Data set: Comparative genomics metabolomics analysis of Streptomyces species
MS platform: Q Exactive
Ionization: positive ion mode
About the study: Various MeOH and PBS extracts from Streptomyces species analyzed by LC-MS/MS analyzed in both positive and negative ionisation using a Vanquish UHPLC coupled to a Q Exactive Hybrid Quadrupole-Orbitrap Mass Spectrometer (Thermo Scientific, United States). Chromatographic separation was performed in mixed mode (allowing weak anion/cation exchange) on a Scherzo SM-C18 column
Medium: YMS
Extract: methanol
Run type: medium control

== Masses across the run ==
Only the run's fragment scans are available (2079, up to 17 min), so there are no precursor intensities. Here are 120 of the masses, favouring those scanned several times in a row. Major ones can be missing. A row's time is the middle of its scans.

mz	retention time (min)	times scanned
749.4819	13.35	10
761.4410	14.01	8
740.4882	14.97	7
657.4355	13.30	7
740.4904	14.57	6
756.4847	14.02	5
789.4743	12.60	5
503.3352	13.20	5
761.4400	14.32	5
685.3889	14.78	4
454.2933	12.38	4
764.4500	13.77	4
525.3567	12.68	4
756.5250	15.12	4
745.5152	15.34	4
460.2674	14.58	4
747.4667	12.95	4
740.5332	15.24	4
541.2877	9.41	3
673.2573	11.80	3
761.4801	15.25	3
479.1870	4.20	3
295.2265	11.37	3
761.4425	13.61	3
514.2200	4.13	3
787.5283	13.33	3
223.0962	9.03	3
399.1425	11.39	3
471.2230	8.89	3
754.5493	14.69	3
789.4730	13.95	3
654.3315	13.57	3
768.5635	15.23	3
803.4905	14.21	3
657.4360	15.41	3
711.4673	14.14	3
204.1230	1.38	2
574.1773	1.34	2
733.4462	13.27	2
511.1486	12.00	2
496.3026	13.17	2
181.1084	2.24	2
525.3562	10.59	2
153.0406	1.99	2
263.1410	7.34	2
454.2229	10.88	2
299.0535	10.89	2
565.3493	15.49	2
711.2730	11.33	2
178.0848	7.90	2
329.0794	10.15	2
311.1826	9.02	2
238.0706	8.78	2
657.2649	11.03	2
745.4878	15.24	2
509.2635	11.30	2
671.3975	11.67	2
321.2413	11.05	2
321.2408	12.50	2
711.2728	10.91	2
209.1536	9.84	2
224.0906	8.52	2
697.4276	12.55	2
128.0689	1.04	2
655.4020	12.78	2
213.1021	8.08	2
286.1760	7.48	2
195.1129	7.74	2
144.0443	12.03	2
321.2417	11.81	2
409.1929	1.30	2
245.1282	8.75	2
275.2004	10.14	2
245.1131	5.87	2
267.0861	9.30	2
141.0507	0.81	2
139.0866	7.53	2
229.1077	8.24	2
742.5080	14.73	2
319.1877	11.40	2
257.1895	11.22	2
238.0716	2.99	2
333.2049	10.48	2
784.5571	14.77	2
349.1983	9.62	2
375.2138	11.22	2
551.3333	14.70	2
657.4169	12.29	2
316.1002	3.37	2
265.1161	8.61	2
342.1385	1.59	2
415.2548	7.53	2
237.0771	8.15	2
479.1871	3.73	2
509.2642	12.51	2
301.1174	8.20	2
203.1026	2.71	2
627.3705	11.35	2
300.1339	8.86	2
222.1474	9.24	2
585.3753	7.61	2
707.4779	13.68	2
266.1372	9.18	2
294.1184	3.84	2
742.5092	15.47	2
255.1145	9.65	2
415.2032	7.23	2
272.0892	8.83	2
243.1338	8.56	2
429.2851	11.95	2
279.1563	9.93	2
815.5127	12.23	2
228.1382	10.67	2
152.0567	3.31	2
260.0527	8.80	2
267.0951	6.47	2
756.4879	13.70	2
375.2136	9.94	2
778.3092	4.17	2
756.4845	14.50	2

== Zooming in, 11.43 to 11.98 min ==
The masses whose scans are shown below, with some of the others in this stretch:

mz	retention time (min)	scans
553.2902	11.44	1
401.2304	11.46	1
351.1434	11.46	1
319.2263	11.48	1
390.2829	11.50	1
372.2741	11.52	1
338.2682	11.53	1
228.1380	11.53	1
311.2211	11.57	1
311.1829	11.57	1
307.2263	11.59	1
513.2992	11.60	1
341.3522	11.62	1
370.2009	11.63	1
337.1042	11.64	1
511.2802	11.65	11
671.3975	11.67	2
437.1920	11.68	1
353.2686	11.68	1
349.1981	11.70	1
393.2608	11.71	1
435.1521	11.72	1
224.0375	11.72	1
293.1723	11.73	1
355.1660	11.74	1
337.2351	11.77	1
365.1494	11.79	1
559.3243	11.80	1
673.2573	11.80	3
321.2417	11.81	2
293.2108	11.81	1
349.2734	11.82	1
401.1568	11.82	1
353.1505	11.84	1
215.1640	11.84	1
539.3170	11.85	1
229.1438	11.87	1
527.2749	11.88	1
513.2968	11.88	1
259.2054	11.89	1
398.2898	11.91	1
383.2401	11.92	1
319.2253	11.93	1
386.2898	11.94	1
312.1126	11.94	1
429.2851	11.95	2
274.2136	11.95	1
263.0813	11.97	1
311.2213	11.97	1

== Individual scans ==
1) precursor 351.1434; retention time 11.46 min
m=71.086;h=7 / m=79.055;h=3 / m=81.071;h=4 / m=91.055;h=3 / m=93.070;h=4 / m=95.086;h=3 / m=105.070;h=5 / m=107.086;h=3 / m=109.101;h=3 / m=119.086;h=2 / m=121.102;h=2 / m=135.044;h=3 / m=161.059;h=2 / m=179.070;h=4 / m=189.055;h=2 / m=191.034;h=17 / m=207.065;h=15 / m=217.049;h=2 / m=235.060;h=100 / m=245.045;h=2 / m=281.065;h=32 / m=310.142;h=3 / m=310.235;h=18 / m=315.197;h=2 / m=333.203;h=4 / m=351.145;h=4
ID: C18H23O7+; most likely C18H22O7 as [M+H]+. No structure assigned. Class: Isocoumarins and derivatives.
Assigned peaks: 351.145 C18H23O7+ precursor | 281.065 C13H13O7+ (loss of C5H10) | 235.060 C12H11O5+ | 207.065 C11H11O4+ | 191.034 C10H7O4+ | 179.070 C10H11O3+ | 105.070 C8H9+ | 71.086 C5H11+

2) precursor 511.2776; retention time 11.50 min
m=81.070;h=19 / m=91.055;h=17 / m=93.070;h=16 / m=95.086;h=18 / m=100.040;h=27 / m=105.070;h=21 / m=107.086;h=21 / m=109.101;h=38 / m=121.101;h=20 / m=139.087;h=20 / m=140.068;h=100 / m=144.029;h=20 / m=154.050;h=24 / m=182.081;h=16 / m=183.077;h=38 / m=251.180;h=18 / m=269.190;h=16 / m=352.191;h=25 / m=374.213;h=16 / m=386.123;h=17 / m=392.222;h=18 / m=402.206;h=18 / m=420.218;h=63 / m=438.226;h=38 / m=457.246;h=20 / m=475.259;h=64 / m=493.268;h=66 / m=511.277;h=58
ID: C24H39N4O8+; most likely C24H38N4O8 as [M+H]+. No structure assigned. A better scan would help confirm this.
Assigned peaks: 511.277 C24H39N4O8+ precursor | 493.268 C24H37N4O7+ (loss of H2O) | 457.246 C24H33N4O5+ (loss of 3 H2O) | 392.222 C23H28N4O2+• | 352.191 C22H26NO3+ | 269.190 C19H25O+ | 251.180 C19H23+ | 183.077 C8H11N2O3+ | 182.081 C9H12NO3+ | 154.050 C7H8NO3+ | 144.029 C5H6NO4+ | 139.087 C7H11N2O+ | 121.101 C9H13+ | 109.101 C8H13+ | 107.086 C8H11+ | 105.070 C8H9+ | 100.040 C4H6NO2+ | 95.086 C7H11+ | 93.070 C7H9+ | 91.055 C7H7+ | 81.070 C6H9+

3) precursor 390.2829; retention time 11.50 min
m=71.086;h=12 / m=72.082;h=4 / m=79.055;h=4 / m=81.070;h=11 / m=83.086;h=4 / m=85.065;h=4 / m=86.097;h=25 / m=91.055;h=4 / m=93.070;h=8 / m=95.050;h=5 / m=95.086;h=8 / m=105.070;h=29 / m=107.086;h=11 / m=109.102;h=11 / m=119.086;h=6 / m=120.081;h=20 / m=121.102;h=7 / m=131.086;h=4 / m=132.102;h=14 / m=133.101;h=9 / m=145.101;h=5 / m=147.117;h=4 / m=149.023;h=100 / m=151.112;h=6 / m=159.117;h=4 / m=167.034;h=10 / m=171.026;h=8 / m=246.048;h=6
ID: Fragments with one fitting formula: 151.112 C10H15O+, 133.101 C10H13+, 132.102 C6H14NO2+, 121.102 C9H13+, 120.081 C8H10N+, 119.086 C9H11+, 109.102 C8H13+, 107.086 C8H11+, 105.070 C8H9+, 95.086 C7H11+, 93.070 C7H9+, 86.097 C5H12N+, 81.070 C6H9+. Often a marker: 120.081 (phenylalanine immonium), 86.097 (leucine or isoleucine immonium); isomers are possible.

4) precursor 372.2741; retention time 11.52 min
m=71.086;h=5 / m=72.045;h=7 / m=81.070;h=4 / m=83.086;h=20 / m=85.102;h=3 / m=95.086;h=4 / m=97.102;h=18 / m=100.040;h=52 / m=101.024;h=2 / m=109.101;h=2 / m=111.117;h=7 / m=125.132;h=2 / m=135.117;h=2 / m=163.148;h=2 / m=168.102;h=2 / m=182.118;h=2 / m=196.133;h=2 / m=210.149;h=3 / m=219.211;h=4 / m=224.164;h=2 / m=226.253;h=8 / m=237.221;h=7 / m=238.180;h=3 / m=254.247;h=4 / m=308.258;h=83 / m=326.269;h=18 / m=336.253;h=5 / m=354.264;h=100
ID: C20H38NO5+; most likely C20H37NO5 as [M+H]+. No structure assigned.
Assigned peaks: 354.264 C20H36NO4+ (loss of H2O) | 336.253 C20H34NO3+ (loss of 2 H2O) | 326.269 C19H36NO3+ (loss of CH2O2) | 308.258 C19H34NO2+ (loss of CH2O2 + H2O) | 254.247 C16H32NO+ | 237.221 C16H29O+ | 226.253 C15H32N+ | 219.211 C16H27+ | 111.117 C8H15+ | 100.040 C4H6NO2+ | 97.102 C7H13+ | 83.086 C6H11+ | 81.070 C6H9+ | 72.045 C3H6NO+ | 71.086 C5H11+
Chance of each structure for C20H37NO5 [M+H]+: CCCCCCCCCCCCCCC(NC(=O)CCC(=O)O)C(=O)O (in silico) 18% | other 82%

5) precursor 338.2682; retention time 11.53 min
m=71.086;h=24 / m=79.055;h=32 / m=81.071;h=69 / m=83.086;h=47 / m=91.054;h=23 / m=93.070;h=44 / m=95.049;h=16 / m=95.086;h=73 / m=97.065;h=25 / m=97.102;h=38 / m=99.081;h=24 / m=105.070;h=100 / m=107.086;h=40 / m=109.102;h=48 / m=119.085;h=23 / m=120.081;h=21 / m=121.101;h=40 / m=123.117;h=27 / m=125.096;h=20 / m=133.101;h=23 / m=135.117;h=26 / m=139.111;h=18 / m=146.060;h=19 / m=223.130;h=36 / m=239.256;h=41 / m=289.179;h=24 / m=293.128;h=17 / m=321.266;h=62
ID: Ion formula C20H36NO3+; adduct and structure open.
Assigned peaks: 139.111 C9H15O+ | 135.117 C10H15+ | 133.101 C10H13+ | 125.096 C8H13O+ | 123.117 C9H15+ | 121.101 C9H13+ | 119.085 C9H11+ | 109.102 C8H13+ | 107.086 C8H11+ | 105.070 C8H9+ | 99.081 C6H11O+ | 97.102 C7H13+ | 97.065 C6H9O+ | 95.086 C7H11+ | 95.049 C6H7O+ | 93.070 C7H9+ | 91.054 C7H7+ | 83.086 C6H11+ | 81.071 C6H9+ | 79.055 C6H7+ | 71.086 C5H11+

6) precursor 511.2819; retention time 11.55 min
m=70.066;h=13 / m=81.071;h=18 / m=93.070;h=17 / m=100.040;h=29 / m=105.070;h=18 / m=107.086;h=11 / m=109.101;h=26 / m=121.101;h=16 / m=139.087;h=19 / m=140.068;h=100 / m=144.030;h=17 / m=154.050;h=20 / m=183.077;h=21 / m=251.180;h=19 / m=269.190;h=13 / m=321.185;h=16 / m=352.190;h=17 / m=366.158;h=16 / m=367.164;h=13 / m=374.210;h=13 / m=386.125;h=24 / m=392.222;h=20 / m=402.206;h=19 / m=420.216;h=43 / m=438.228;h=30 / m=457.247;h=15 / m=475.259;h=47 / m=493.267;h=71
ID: Tentative composition C29H39N2O6+. A better scan would help confirm this.
Assigned peaks: 475.259 C29H35N2O4+ (loss of 2 H2O) | 457.247 C26H35NO6+• | 438.228 C26H32NO5+ (loss of C3H7NO) | 402.206 C26H28NO3+ | 392.222 C25H30NO3+ | 374.210 C22H30O5+• | 366.158 C21H22N2O4+• | 321.185 C22H25O2+ | 269.190 C19H25O+ | 251.180 C19H23+ | 183.077 C8H11N2O3+ | 154.050 C7H8NO3+ | 144.030 C5H6NO4+ | 139.087 C7H11N2O+ | 121.101 C9H13+ | 109.101 C8H13+ | 107.086 C8H11+ | 105.070 C8H9+ | 100.040 C4H6NO2+ | 93.070 C7H9+ | 81.071 C6H9+ | 70.066 C4H8N+

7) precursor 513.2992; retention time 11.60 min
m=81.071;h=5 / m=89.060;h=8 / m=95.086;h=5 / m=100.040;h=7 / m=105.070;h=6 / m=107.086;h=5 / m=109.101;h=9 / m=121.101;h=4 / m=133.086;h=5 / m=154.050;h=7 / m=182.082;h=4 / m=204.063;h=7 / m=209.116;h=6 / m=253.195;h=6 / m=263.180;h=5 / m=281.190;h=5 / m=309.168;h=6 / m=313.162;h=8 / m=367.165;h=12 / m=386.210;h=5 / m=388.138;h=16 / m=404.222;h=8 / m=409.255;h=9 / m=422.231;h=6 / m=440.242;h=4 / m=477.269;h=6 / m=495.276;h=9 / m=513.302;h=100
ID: Fragments with one fitting formula: 154.050 C7H8NO3+, 133.086 C6H13O3+, 121.101 C9H13+, 109.101 C8H13+, 107.086 C8H11+, 105.070 C8H9+, 100.040 C4H6NO2+, 95.086 C7H11+, 89.060 C4H9O2+. Often a marker: 133.086 (polyethylene glycol unit), 89.060 (polyethylene glycol unit); isomers are possible.

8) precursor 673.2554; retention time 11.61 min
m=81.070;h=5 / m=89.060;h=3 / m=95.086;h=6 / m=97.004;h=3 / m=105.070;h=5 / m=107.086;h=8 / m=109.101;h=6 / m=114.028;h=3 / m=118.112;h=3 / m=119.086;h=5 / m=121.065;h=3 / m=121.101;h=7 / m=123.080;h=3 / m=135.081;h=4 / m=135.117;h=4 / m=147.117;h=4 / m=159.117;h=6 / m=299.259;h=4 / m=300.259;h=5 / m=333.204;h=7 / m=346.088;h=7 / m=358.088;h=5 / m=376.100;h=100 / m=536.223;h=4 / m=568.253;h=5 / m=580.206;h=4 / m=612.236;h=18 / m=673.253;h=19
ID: Fragments with one fitting formula: 159.117 C12H15+, 121.101 C9H13+, 119.086 C9H11+, 109.101 C8H13+, 107.086 C8H11+, 95.086 C7H11+, 81.070 C6H9+.

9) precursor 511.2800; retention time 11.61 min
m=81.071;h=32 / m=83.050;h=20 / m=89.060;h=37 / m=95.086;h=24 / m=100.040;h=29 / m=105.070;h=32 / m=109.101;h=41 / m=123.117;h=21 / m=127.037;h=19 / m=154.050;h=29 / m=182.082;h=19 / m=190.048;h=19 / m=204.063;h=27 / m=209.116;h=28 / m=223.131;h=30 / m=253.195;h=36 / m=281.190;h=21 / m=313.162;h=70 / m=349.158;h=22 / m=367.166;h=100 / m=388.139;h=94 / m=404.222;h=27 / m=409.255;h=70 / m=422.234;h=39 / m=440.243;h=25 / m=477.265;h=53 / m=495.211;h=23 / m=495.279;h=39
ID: Tentative composition C29H39N2O6+.
Assigned peaks: 440.243 C26H34NO5+ (loss of C3H5NO) | 422.234 C26H32NO4+ (loss of C3H7NO2) | 404.222 C26H30NO3+ | 367.166 C21H23N2O4+ | 281.190 C20H25O+ | 253.195 C19H25+ | 182.082 C9H12NO3+ | 154.050 C7H8NO3+ | 123.117 C9H15+ | 109.101 C8H13+ | 105.070 C8H9+ | 100.040 C4H6NO2+ | 95.086 C7H11+ | 83.050 C5H7O+ | 81.071 C6H9+

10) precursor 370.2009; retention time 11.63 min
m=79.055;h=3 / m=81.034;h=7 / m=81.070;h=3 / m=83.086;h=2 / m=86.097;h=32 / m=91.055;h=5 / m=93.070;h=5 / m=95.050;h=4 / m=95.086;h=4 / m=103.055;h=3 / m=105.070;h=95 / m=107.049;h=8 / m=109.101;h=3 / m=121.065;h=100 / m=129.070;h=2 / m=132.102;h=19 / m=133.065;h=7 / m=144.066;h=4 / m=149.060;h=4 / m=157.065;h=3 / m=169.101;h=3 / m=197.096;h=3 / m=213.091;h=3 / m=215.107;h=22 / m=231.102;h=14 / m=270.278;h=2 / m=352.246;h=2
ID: Ion formula C22H28NO4+; adduct and structure open.
Assigned peaks: 231.102 C14H15O3+ | 215.107 C14H15O2+ | 149.060 C9H9O2+ | 133.065 C9H9O+ | 121.065 C8H9O+ | 107.049 C7H7O+ | 105.070 C8H9+ | 95.086 C7H11+ | 95.050 C6H7O+ | 93.070 C7H9+ | 91.055 C7H7+ | 81.034 C5H5O+

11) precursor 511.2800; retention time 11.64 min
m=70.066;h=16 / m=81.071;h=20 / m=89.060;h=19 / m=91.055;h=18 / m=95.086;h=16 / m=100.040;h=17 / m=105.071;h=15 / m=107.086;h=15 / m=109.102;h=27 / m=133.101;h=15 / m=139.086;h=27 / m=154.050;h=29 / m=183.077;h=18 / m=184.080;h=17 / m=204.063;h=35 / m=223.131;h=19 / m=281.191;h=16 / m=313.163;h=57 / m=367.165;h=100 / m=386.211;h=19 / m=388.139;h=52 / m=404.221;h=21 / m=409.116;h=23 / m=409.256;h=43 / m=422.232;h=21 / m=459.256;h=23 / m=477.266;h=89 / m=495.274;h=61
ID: Tentative composition C29H39N2O6+.
Assigned peaks: 422.232 C26H32NO4+ (loss of C3H7NO2) | 404.221 C23H32O6+• | 386.211 C26H28NO2+ | 367.165 C21H23N2O4+ | 183.077 C8H11N2O3+ | 154.050 C7H8NO3+ | 139.086 C7H11N2O+ | 133.101 C10H13+ | 109.102 C8H13+ | 107.086 C8H11+ | 105.071 C8H9+ | 100.040 C4H6NO2+ | 95.086 C7H11+ | 91.055 C7H7+ | 81.071 C6H9+ | 70.066 C4H8N+

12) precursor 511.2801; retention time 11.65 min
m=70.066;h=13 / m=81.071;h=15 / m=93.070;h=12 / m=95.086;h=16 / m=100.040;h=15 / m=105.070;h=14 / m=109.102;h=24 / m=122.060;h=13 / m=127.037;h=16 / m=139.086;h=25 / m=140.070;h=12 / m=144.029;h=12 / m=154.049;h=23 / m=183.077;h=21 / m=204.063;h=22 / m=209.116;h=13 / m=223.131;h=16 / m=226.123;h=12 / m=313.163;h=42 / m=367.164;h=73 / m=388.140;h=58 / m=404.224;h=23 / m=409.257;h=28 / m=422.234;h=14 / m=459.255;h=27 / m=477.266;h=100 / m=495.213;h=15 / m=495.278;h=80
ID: Tentative composition C29H39N2O6+.

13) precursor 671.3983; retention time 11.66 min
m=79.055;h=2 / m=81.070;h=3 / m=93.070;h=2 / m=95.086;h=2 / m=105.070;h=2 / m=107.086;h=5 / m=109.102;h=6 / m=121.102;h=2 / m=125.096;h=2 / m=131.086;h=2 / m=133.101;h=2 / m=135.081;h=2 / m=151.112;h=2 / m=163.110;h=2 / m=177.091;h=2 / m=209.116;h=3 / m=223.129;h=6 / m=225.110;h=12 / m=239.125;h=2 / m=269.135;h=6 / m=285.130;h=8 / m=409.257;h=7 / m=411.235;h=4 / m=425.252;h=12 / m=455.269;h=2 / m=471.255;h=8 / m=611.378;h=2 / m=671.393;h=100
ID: Losses from the precursor: C2H4O2 to 611.378. Fragments with one fitting formula: 151.112 C10H15O+, 135.081 C9H11O+, 133.101 C10H13+, 131.086 C10H11+, 125.096 C8H13O+, 121.102 C9H13+, 109.102 C8H13+, 107.086 C8H11+, 105.070 C8H9+, 95.086 C7H11+, 93.070 C7H9+, 81.070 C6H9+.

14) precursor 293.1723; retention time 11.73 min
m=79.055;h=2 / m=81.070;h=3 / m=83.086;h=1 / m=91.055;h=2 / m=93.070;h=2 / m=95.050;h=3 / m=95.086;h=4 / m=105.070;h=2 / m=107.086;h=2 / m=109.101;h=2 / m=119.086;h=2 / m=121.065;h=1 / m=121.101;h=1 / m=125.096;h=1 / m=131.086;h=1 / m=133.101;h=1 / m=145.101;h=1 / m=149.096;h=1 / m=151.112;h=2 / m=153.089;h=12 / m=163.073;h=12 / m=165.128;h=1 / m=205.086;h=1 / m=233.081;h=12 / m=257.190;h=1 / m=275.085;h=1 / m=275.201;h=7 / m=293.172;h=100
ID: C15H26NaO4+; most likely C15H26O4 as [M+Na]+. No structure assigned.
Assigned peaks: 293.172 C15H26NaO4+ precursor | 165.128 C11H17O+ | 163.073 C8H12NaO2+ | 153.089 C7H14NaO2+ | 151.112 C10H15O+ | 149.096 C10H13O+ | 145.101 C11H13+ | 133.101 C10H13+ | 131.086 C10H11+ | 125.096 C8H13O+ | 121.101 C9H13+ | 121.065 C8H9O+ | 119.086 C9H11+ | 109.101 C8H13+ | 107.086 C8H11+ | 105.070 C8H9+ | 95.086 C7H11+ | 95.050 C6H7O+ | 93.070 C7H9+ | 91.055 C7H7+ | 83.086 C6H11+ | 81.070 C6H9+ | 79.055 C6H7+

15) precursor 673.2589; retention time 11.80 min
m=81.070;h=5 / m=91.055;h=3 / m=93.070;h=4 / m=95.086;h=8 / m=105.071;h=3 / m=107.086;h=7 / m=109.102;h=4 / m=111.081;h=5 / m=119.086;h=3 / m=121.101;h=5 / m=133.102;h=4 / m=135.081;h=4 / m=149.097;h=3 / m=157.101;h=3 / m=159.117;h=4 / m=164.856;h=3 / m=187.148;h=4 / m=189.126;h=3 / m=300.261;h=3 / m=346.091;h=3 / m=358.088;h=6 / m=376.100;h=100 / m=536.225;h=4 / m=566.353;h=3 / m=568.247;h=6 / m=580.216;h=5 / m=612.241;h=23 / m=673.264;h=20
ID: Fragments with one fitting formula: 107.086 C8H11+, 95.086 C7H11+, 81.070 C6H9+.

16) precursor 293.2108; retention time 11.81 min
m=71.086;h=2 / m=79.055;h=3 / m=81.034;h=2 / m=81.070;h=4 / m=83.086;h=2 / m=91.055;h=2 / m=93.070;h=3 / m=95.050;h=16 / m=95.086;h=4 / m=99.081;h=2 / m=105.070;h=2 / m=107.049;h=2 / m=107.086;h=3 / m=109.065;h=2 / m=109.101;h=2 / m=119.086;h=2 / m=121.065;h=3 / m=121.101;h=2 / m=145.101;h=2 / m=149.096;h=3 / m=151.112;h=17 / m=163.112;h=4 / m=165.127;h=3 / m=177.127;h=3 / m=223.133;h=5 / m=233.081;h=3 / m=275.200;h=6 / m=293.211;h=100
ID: Ion formula C18H29O3+; adduct and structure open.
Assigned peaks: 293.211 C18H29O3+ precursor | 275.200 C18H27O2+ (loss of H2O) | 223.133 C13H19O3+ (loss of C5H10) | 177.127 C12H17O+ | 165.127 C11H17O+ | 163.112 C11H15O+ | 151.112 C10H15O+ | 149.096 C10H13O+ | 145.101 C11H13+ | 121.101 C9H13+ | 121.065 C8H9O+ | 119.086 C9H11+ | 109.101 C8H13+ | 109.065 C7H9O+ | 107.086 C8H11+ | 107.049 C7H7O+ | 105.070 C8H9+ | 99.081 C6H11O+ | 95.086 C7H11+ | 95.050 C6H7O+ | 93.070 C7H9+ | 91.055 C7H7+ | 83.086 C6H11+ | 81.070 C6H9+ | 81.034 C5H5O+ | 79.055 C6H7+ | 71.086 C5H11+

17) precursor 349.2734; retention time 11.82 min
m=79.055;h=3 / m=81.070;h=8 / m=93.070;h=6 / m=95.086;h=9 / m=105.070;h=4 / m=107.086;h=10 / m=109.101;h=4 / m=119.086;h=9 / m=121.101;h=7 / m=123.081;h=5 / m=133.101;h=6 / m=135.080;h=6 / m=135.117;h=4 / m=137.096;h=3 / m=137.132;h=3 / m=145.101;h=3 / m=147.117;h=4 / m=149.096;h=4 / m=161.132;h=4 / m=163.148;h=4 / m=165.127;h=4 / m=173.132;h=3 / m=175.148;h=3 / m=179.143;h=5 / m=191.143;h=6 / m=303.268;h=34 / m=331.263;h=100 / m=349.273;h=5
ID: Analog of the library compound (CC1=C(CCC(C)CC(=O)O)C2(C)CCCC(C)(C)C2C(=O)C1); mass difference +28.0313, +C2H4. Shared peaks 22, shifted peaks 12. So [M+H]+ of C22H36O3. The formula is firmer than the structure.
Assigned peaks: 349.273 C22H37O3+ precursor | 331.263 C22H35O2+ (loss of H2O) | 303.268 C21H35O+ (loss of CH2O2) | 191.143 C13H19O+ | 179.143 C12H19O+ | 175.148 C13H19+ | 173.132 C13H17+ | 165.127 C11H17O+ | 163.148 C12H19+ | 161.132 C12H17+ | 149.096 C10H13O+ | 147.117 C11H15+ | 145.101 C11H13+ | 137.132 C10H17+ | 137.096 C9H13O+ | 135.117 C10H15+ | 135.080 C9H11O+ | 133.101 C10H13+ | 123.081 C8H11O+ | 121.101 C9H13+ | 119.086 C9H11+ | 109.101 C8H13+ | 107.086 C8H11+ | 105.070 C8H9+ | 95.086 C7H11+ | 93.070 C7H9+ | 81.070 C6H9+ | 79.055 C6H7+

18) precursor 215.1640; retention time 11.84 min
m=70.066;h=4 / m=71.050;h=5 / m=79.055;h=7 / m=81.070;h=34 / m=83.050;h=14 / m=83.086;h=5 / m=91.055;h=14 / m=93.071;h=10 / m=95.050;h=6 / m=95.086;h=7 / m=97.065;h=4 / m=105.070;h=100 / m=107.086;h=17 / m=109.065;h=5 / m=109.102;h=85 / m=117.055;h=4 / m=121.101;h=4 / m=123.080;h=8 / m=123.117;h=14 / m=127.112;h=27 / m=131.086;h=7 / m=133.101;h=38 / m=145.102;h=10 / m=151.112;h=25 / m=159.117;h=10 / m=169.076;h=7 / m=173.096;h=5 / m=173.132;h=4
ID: C12H23O3+; most likely C12H22O3 as [M+H]+. No structure assigned.
Assigned peaks: 151.112 C10H15O+ | 145.102 C11H13+ | 133.101 C10H13+ | 131.086 C10H11+ | 127.112 C8H15O+ (loss of C4H8O2) | 123.117 C9H15+ (loss of C3H8O3) | 121.101 C9H13+ | 117.055 C5H9O3+ (loss of C7H14) | 109.102 C8H13+ | 109.065 C7H9O+ | 107.086 C8H11+ | 105.070 C8H9+ | 95.086 C7H11+ | 95.050 C6H7O+ | 93.071 C7H9+ | 91.055 C7H7+ | 83.086 C6H11+ | 83.050 C5H7O+ | 81.070 C6H9+ | 79.055 C6H7+ | 71.050 C4H7O+

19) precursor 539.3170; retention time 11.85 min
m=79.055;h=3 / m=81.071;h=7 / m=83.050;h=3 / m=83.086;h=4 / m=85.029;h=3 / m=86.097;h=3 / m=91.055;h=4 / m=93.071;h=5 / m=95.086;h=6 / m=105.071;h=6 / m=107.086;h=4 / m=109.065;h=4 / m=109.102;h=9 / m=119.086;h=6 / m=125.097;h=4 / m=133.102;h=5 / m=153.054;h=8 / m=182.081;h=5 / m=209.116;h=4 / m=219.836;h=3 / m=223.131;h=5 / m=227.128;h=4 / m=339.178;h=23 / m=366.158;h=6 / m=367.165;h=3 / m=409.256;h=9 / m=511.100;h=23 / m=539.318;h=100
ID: Fragments with one fitting formula: 119.086 C9H11+, 109.102 C8H13+, 109.065 C7H9O+, 107.086 C8H11+, 105.071 C8H9+, 83.086 C6H11+, 79.055 C6H7+.

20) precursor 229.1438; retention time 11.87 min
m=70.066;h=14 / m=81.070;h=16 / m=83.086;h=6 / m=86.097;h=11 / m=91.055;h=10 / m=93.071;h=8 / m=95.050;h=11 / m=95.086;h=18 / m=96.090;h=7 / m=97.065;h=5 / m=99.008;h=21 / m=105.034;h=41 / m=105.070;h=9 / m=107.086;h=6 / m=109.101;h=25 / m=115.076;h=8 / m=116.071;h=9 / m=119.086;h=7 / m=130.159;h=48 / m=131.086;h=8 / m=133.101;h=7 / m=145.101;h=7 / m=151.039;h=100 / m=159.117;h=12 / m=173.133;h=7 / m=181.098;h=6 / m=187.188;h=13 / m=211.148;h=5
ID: Fragments with one fitting formula: 115.076 C6H11O2+, 109.101 C8H13+, 107.086 C8H11+, 99.008 C4H3O3+, 97.065 C6H9O+, 95.086 C7H11+, 95.050 C6H7O+, 83.086 C6H11+, 81.070 C6H9+.

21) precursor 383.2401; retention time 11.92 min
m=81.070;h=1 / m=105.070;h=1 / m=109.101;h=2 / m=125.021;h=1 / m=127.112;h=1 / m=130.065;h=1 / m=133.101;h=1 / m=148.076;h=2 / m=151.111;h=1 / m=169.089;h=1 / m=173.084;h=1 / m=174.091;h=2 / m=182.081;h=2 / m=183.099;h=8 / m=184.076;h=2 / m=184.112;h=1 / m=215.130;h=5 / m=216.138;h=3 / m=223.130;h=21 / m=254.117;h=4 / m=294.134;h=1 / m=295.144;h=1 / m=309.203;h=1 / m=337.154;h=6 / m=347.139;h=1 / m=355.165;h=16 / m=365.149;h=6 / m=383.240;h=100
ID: Fragments with one fitting formula: 130.065 C9H8N+, 109.101 C8H13+.

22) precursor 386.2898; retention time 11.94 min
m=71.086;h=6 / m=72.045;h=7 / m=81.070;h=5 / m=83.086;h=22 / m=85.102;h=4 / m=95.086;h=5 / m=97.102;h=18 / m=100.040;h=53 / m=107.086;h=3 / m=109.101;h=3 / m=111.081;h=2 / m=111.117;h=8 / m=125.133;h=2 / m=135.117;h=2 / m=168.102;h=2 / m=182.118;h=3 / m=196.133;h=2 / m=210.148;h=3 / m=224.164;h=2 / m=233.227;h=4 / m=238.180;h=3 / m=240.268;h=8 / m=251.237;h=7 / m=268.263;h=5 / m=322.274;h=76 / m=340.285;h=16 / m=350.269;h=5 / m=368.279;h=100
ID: C21H40NO5+; most likely C21H39NO5 as [M+H]+. No structure assigned.
Assigned peaks: 368.279 C21H38NO4+ (loss of H2O) | 350.269 C21H36NO3+ (loss of 2 H2O) | 340.285 C20H38NO3+ (loss of CH2O2) | 322.274 C20H36NO2+ (loss of CH2O2 + H2O) | 268.263 C17H34NO+ | 251.237 C17H31O+ | 240.268 C16H34N+ | 111.117 C8H15+ | 100.040 C4H6NO2+ | 97.102 C7H13+ | 95.086 C7H11+ | 85.102 C6H13+ | 83.086 C6H11+ | 81.070 C6H9+ | 72.045 C3H6NO+ | 71.086 C5H11+

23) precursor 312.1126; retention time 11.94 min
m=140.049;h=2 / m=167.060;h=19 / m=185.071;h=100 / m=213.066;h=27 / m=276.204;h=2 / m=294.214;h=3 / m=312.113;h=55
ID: C20H14N3O+; most likely C20H13N3O as [M+H]+. No structure assigned.
Assigned peaks: 312.113 C20H14N3O+ precursor | 185.071 C11H9N2O+ | 167.060 C11H7N2+
Chance of each structure for C20H13N3O [M+H]+: (1H-Indol-3-yl)(9H-pyrido[3,4-b]indol-1-yl)methanone, O=C(c1c[nH]c2ccccc12)c1nccc2c1[nH]c1ccccc12 16% | Marinoquinoline F, O=C(c1c[nH]c2ccccc12)c1nc2ccccc2c2cc[nH]c12 10% | other 74%

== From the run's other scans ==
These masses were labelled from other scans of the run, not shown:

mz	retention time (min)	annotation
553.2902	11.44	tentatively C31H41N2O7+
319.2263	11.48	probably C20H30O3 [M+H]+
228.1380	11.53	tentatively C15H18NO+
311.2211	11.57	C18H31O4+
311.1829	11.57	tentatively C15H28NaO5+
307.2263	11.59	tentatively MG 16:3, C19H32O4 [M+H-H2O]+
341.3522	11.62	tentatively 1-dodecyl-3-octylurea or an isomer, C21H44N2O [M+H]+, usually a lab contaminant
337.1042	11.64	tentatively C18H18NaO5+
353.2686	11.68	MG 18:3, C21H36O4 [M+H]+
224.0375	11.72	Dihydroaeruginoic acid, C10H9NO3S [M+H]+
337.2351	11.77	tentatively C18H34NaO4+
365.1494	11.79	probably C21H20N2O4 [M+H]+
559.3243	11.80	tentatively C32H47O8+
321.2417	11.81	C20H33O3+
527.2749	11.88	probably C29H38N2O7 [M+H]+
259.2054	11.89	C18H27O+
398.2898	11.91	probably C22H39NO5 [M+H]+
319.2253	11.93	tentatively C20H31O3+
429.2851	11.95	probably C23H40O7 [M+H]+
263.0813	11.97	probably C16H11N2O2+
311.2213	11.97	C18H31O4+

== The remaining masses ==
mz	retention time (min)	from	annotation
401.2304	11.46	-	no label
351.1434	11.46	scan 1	probably C18H22O7 [M+H]+
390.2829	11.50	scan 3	no label
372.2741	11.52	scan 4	probably C20H37NO5 [M+H]+
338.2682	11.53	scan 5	C20H36NO3+
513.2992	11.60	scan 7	no label
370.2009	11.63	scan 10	C22H28NO4+
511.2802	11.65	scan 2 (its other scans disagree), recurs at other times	probably C24H38N4O8 [M+H]+ (perhaps background, or a peak's tail)
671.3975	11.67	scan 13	no label
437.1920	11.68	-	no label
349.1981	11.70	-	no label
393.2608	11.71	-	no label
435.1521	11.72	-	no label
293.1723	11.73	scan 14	probably C15H26O4 [M+Na]+
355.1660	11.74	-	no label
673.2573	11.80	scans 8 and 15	no label
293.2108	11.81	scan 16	C18H29O3+
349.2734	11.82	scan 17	probably C22H36O3 [M+H]+
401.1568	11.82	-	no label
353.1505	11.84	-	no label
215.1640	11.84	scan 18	probably C12H22O3 [M+H]+
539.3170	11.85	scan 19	no label
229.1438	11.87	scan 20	no label
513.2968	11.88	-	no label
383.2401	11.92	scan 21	no label
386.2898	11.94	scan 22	probably C21H39NO5 [M+H]+
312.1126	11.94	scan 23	probably C20H13N3O [M+H]+
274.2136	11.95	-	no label